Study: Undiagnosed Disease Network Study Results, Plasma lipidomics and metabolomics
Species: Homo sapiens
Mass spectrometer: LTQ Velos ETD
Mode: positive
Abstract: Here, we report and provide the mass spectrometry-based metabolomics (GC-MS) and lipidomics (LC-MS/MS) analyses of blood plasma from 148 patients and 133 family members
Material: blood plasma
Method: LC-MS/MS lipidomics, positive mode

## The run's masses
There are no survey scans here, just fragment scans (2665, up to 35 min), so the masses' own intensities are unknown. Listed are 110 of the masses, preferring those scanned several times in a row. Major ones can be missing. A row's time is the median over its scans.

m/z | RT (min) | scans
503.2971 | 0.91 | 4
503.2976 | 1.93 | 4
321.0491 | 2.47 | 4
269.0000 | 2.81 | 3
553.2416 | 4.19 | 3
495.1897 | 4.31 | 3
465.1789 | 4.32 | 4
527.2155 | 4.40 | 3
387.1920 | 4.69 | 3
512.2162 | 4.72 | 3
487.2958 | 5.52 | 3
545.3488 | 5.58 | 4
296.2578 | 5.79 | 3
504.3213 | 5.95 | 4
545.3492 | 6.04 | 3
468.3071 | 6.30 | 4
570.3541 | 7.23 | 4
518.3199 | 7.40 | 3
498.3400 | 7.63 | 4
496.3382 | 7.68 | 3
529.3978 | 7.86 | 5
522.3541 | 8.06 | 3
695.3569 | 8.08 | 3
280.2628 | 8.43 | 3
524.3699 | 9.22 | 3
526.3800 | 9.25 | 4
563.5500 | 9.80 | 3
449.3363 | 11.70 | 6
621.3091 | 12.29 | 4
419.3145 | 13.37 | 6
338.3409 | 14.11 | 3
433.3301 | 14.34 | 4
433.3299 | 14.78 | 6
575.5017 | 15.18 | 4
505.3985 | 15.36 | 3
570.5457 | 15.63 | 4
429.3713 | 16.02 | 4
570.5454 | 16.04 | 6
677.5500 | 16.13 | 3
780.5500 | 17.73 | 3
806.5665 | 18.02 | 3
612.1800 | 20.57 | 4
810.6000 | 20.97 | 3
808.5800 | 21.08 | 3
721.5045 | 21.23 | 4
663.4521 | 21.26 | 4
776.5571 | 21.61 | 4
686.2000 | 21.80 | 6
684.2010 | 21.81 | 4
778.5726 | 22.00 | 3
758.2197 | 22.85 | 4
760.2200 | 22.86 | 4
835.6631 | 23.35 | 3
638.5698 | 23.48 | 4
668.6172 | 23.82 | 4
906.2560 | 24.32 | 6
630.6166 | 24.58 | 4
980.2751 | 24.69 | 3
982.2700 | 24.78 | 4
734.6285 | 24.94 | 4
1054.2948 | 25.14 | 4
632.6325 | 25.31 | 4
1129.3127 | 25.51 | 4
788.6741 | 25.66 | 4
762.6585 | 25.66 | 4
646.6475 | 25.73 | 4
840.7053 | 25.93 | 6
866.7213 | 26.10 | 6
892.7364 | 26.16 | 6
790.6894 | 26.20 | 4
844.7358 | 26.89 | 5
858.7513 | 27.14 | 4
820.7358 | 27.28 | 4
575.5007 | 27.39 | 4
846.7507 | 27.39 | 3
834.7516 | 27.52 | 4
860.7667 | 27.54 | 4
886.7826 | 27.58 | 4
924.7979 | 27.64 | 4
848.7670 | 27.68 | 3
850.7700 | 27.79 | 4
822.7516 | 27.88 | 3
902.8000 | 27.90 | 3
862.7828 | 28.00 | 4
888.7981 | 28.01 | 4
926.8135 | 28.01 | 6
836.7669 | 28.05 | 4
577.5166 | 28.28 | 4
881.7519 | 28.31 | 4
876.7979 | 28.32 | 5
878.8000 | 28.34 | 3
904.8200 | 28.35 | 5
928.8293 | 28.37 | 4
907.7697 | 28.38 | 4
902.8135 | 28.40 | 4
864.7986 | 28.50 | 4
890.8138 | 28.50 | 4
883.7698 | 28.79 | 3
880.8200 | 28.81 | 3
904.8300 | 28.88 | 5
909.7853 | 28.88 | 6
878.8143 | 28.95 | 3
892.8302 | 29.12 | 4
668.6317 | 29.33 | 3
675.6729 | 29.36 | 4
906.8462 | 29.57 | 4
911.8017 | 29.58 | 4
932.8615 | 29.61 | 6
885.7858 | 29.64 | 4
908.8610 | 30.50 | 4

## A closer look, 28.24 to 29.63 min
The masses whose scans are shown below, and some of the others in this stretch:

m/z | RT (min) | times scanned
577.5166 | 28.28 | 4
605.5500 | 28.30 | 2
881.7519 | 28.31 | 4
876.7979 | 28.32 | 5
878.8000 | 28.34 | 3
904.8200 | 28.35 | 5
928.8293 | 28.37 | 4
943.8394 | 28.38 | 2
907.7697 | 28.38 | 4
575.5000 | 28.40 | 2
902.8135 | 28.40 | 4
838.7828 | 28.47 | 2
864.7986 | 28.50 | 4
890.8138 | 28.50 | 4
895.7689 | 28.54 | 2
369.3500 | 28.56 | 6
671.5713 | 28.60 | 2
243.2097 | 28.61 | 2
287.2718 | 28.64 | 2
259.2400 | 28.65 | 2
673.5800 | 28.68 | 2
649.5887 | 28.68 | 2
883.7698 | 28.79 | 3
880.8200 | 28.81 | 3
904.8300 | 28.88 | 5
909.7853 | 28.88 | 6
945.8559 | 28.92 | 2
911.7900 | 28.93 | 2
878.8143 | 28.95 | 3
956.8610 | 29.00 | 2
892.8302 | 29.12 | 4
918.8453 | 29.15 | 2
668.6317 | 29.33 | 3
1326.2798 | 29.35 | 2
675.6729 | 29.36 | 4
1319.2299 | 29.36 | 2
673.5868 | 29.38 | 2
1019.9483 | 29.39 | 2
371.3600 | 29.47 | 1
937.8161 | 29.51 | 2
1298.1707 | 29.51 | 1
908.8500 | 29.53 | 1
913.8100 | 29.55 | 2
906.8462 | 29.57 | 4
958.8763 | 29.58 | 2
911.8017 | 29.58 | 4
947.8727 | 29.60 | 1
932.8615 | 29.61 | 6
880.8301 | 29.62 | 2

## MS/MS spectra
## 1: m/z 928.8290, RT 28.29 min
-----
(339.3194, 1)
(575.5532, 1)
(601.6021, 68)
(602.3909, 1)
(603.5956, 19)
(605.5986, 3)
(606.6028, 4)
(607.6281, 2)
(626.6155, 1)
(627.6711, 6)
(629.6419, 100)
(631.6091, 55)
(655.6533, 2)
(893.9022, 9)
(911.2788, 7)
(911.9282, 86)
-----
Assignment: Best ion formula, uncertain: C59H110NO6+. This scan alone may not settle the call.

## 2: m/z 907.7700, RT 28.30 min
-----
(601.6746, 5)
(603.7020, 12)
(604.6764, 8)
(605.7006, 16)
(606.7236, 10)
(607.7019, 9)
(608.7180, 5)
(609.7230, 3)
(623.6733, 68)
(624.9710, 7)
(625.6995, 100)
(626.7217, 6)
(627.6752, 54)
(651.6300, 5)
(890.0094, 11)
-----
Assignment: Ion formula C57H104NaO6+; adduct and structure open. This scan alone may not settle the call.

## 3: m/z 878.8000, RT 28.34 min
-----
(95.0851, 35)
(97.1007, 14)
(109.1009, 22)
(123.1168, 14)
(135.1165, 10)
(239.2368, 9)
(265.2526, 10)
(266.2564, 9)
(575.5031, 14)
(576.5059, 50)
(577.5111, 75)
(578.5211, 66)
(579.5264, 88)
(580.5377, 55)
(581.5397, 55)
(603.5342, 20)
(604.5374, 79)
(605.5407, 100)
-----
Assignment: Small ions: 135.1165 C10H15+, 123.1168 C9H15+, 109.1009 C8H13+, 97.1007 C7H13+, 95.0851 C7H11+. No confident formula. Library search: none.

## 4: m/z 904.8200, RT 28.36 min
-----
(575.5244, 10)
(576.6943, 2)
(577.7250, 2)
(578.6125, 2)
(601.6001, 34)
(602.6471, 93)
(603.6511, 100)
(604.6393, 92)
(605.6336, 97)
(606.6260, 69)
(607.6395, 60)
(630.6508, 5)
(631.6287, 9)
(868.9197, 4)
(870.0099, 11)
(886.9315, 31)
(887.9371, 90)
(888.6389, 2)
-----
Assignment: Best ion formula, uncertain: C57H108NO6+. The selected precursor is its M+2 isotope peak.

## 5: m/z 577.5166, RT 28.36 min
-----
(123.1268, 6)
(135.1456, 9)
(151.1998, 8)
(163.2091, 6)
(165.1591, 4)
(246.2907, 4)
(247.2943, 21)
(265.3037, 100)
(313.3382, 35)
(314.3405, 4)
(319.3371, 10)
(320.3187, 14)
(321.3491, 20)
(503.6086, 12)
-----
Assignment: Ion formula C37H69O4+; adduct and structure open. This scan alone may not settle the call.

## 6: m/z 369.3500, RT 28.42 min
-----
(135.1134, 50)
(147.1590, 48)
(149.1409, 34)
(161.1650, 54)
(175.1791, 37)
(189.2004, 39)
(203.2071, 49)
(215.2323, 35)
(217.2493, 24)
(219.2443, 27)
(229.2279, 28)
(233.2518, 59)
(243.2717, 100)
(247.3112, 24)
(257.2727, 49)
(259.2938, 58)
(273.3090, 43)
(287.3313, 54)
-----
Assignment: Ion formula C27H45+; adduct and structure open. This scan alone may not settle the call. Some main peaks are unassigned, so the spectrum may be mixed.

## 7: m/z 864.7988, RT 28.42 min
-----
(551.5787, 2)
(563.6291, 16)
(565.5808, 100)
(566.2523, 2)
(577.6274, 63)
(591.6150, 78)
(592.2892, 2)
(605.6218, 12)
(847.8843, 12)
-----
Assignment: Best ion formula, uncertain: C54H106NO6+.

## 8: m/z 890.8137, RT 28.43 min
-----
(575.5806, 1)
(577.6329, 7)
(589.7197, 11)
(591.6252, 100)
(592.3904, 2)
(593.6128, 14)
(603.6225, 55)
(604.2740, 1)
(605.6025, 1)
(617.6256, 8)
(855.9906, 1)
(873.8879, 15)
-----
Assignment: Ion formula C56H108NO6+; adduct and structure open. This scan alone may not settle the call.

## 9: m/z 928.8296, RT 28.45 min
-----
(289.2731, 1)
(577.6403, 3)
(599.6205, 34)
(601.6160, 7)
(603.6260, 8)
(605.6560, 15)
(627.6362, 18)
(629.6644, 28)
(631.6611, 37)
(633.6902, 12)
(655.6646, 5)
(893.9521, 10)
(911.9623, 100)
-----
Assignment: Best ion formula, uncertain: C59H110NO6+.

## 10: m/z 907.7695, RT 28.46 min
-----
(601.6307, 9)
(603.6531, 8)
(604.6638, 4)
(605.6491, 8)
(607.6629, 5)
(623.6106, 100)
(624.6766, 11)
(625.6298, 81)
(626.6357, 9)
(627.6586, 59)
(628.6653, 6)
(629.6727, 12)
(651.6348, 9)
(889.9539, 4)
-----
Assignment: Likely formula C57H104O6 ([M+Na]+, ion C57H104NaO6+). Likely class: Glycerolipids. This scan alone may not settle the call.
Peaks: 625.6298 C44H81O+

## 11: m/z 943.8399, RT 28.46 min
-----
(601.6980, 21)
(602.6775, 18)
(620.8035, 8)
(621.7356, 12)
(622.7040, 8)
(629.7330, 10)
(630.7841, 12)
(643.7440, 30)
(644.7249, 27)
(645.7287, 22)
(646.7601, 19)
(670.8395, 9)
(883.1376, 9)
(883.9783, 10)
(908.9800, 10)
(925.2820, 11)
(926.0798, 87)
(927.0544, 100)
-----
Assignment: Best ion formula, uncertain: C59H111N2O6+. Another ion of the same compound would help confirm this.

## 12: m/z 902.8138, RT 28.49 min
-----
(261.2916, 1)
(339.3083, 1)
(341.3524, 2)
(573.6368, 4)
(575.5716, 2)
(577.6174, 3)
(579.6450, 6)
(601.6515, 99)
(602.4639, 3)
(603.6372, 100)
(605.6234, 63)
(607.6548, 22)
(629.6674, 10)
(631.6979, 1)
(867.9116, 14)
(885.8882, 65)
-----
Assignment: Appears at about the same time as scan 10, and together they fit one molecule, C57H104O6, as [M+Na]+ there and [M+NH4]+ here. That would make the ion C57H108NO6+.

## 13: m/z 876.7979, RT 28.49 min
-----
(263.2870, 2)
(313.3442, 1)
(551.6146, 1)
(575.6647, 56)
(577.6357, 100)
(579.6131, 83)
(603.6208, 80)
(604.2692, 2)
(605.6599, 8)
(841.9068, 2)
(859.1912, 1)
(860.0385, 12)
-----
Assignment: Ion formula C55H106NO6+; adduct and structure open. This scan alone may not settle the call.

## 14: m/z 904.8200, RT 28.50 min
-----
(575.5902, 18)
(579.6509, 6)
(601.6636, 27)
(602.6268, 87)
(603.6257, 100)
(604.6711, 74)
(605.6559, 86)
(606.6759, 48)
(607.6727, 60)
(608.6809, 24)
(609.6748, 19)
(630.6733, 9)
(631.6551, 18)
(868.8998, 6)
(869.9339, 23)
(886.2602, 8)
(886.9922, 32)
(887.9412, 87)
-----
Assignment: Ion formula C57H108NO6+; adduct and structure open. The selected precursor is its M+2 isotope peak.

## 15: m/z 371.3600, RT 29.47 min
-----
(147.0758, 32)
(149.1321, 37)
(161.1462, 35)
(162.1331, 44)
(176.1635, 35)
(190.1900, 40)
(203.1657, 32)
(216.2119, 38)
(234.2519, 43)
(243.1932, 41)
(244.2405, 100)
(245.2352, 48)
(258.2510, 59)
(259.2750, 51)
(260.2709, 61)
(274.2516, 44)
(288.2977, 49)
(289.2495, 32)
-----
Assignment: Small ions: 149.1321 C11H17+, 147.0758 C5H11N2O3+. No confident formula. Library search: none.

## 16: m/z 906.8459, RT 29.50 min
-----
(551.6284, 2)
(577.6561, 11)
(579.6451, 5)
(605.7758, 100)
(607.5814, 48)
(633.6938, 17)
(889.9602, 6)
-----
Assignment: Best ion formula, uncertain: C57H112NO6+.

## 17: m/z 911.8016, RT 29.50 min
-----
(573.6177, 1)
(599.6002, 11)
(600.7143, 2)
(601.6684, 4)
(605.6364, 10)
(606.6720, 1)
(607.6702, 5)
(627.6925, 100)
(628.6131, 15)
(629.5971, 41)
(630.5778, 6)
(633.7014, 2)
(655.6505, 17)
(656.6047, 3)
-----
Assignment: Ion formula C57H108NaO6+; adduct and structure open. This scan alone may not settle the call.

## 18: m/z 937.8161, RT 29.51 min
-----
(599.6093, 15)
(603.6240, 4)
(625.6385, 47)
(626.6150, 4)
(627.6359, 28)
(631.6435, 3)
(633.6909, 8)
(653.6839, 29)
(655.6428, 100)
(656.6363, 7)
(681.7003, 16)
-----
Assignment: Ion formula C59H110NaO6+; adduct and structure open. This scan alone may not settle the call.

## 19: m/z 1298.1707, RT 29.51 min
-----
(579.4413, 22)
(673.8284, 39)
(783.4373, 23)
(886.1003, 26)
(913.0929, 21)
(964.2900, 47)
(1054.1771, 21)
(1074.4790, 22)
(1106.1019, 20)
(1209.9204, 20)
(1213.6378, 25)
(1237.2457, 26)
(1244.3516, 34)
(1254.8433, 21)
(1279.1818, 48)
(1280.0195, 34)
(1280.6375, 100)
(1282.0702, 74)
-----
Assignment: Ion formula C90H153O4+; adduct and structure open. Another ion of the same compound would help confirm this.

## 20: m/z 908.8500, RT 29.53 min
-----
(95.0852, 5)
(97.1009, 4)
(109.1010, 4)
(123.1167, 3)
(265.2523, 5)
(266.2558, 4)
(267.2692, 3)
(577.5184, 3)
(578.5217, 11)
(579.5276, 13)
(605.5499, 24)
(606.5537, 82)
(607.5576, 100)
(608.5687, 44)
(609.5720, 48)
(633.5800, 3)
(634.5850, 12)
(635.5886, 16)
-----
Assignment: Best ion formula, uncertain: C57H112NO6+. The selected precursor is its M+2 isotope peak.

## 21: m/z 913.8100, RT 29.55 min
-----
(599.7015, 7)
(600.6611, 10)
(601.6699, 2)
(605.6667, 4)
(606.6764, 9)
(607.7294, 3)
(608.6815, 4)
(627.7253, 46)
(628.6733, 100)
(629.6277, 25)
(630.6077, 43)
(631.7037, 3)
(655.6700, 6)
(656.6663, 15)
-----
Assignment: Best ion formula, uncertain: C57H108NaO6+. The selected precursor is its M+2 isotope peak.

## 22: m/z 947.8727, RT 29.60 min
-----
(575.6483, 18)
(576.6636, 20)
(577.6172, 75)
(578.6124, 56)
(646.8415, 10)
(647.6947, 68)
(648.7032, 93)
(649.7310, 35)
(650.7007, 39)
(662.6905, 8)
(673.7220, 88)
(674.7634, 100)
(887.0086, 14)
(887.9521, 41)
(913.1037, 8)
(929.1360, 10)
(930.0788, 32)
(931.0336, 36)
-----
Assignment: Best ion formula, uncertain: C59H115N2O6+. This scan alone may not settle the call.
Peaks: 673.7220 C47H93O+; 649.7310 C44H93N2+; 648.7032 C44H90NO+; 575.6483 C41H83+

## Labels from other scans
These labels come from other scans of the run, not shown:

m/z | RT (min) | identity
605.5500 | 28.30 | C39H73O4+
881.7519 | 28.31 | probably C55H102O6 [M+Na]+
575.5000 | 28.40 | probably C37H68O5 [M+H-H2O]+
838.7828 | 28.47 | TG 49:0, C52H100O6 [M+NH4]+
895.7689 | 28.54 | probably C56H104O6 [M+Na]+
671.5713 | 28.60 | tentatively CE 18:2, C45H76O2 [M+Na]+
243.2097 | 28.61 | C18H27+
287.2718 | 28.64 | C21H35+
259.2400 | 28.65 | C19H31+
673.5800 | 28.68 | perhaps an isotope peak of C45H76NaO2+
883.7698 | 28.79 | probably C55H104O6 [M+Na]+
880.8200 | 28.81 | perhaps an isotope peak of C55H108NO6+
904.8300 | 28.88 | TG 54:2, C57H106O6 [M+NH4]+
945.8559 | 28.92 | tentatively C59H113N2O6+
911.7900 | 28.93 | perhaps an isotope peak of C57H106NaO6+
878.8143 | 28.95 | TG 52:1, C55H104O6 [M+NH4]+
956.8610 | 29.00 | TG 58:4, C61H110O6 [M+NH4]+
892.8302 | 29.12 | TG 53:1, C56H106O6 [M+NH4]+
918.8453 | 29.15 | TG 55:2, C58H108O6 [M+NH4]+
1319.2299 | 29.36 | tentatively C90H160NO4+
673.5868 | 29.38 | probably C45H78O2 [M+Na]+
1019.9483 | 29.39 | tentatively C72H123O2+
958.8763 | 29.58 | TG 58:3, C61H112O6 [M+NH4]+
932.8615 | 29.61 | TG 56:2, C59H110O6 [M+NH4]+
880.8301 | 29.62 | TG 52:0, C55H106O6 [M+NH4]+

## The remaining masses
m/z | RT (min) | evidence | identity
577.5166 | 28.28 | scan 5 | probably C37H69O4+
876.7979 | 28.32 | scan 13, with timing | probably [M+NH4]+ of the molecule that gives 881.7519 (C55H102O6)
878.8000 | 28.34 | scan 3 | not assigned
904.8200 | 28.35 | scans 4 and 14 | perhaps an isotope peak of C57H108NO6+
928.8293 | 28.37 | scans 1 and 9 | tentatively C59H110NO6+
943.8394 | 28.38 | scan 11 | tentatively C59H111N2O6+
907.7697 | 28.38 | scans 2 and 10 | probably C57H104O6 [M+Na]+
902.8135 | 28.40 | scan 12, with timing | probably [M+NH4]+ of the molecule that gives 907.7697 (C57H104O6)
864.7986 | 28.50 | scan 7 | tentatively C54H106NO6+
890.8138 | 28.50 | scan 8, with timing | probably [M+NH4]+ of the molecule that gives 895.7689 (C56H104O6)
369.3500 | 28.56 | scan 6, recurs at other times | probably C27H45+ (the spectrum may be mixed) (perhaps background, or a peak's tail)
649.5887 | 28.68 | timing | probably [M+H]+ of the molecule that gives 671.5713 (tentatively CE 18:2)
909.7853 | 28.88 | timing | probably [M+Na]+ of the molecule that gives 904.8300 (TG 54:2)
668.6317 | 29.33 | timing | probably [M+NH4]+ of the molecule that gives 673.5868 (C45H78O2)
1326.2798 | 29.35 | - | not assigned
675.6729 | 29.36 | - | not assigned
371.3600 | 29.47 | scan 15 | not assigned
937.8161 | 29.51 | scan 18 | probably C59H110NaO6+
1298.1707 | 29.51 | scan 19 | probably C90H153O4+
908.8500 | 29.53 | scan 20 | perhaps an isotope peak of C57H112NO6+
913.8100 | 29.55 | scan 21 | perhaps an isotope peak of C57H108NaO6+
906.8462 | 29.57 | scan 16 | tentatively C57H112NO6+
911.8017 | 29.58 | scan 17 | probably C57H108NaO6+
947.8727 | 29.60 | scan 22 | tentatively C59H115N2O6+

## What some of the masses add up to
- At 28.31 min, 2 masses probably come from one molecule, C55H102O6: 881.7519 [M+Na]+ and 876.7979 [M+NH4]+.
- At 28.38 min, 2 masses probably come from one molecule, C57H104O6: 907.7697 [M+Na]+ and 902.8135 [M+NH4]+.
- At 28.54 min, 2 masses probably come from one molecule, C56H104O6: 895.7689 [M+Na]+ and 890.8138 [M+NH4]+.
- At 28.60 min, 2 masses probably come from one molecule, tentatively CE 18:2 (C45H76O2): 671.5713 [M+Na]+ and 649.5887 [M+H]+.
- At 28.88 min, 2 masses probably come from one molecule, TG 54:2 (C57H106O6): 904.8300 [M+NH4]+ and 909.7853 [M+Na]+.
- At 29.38 min, 2 masses probably come from one molecule, C45H78O2: 673.5868 [M+Na]+ and 668.6317 [M+NH4]+.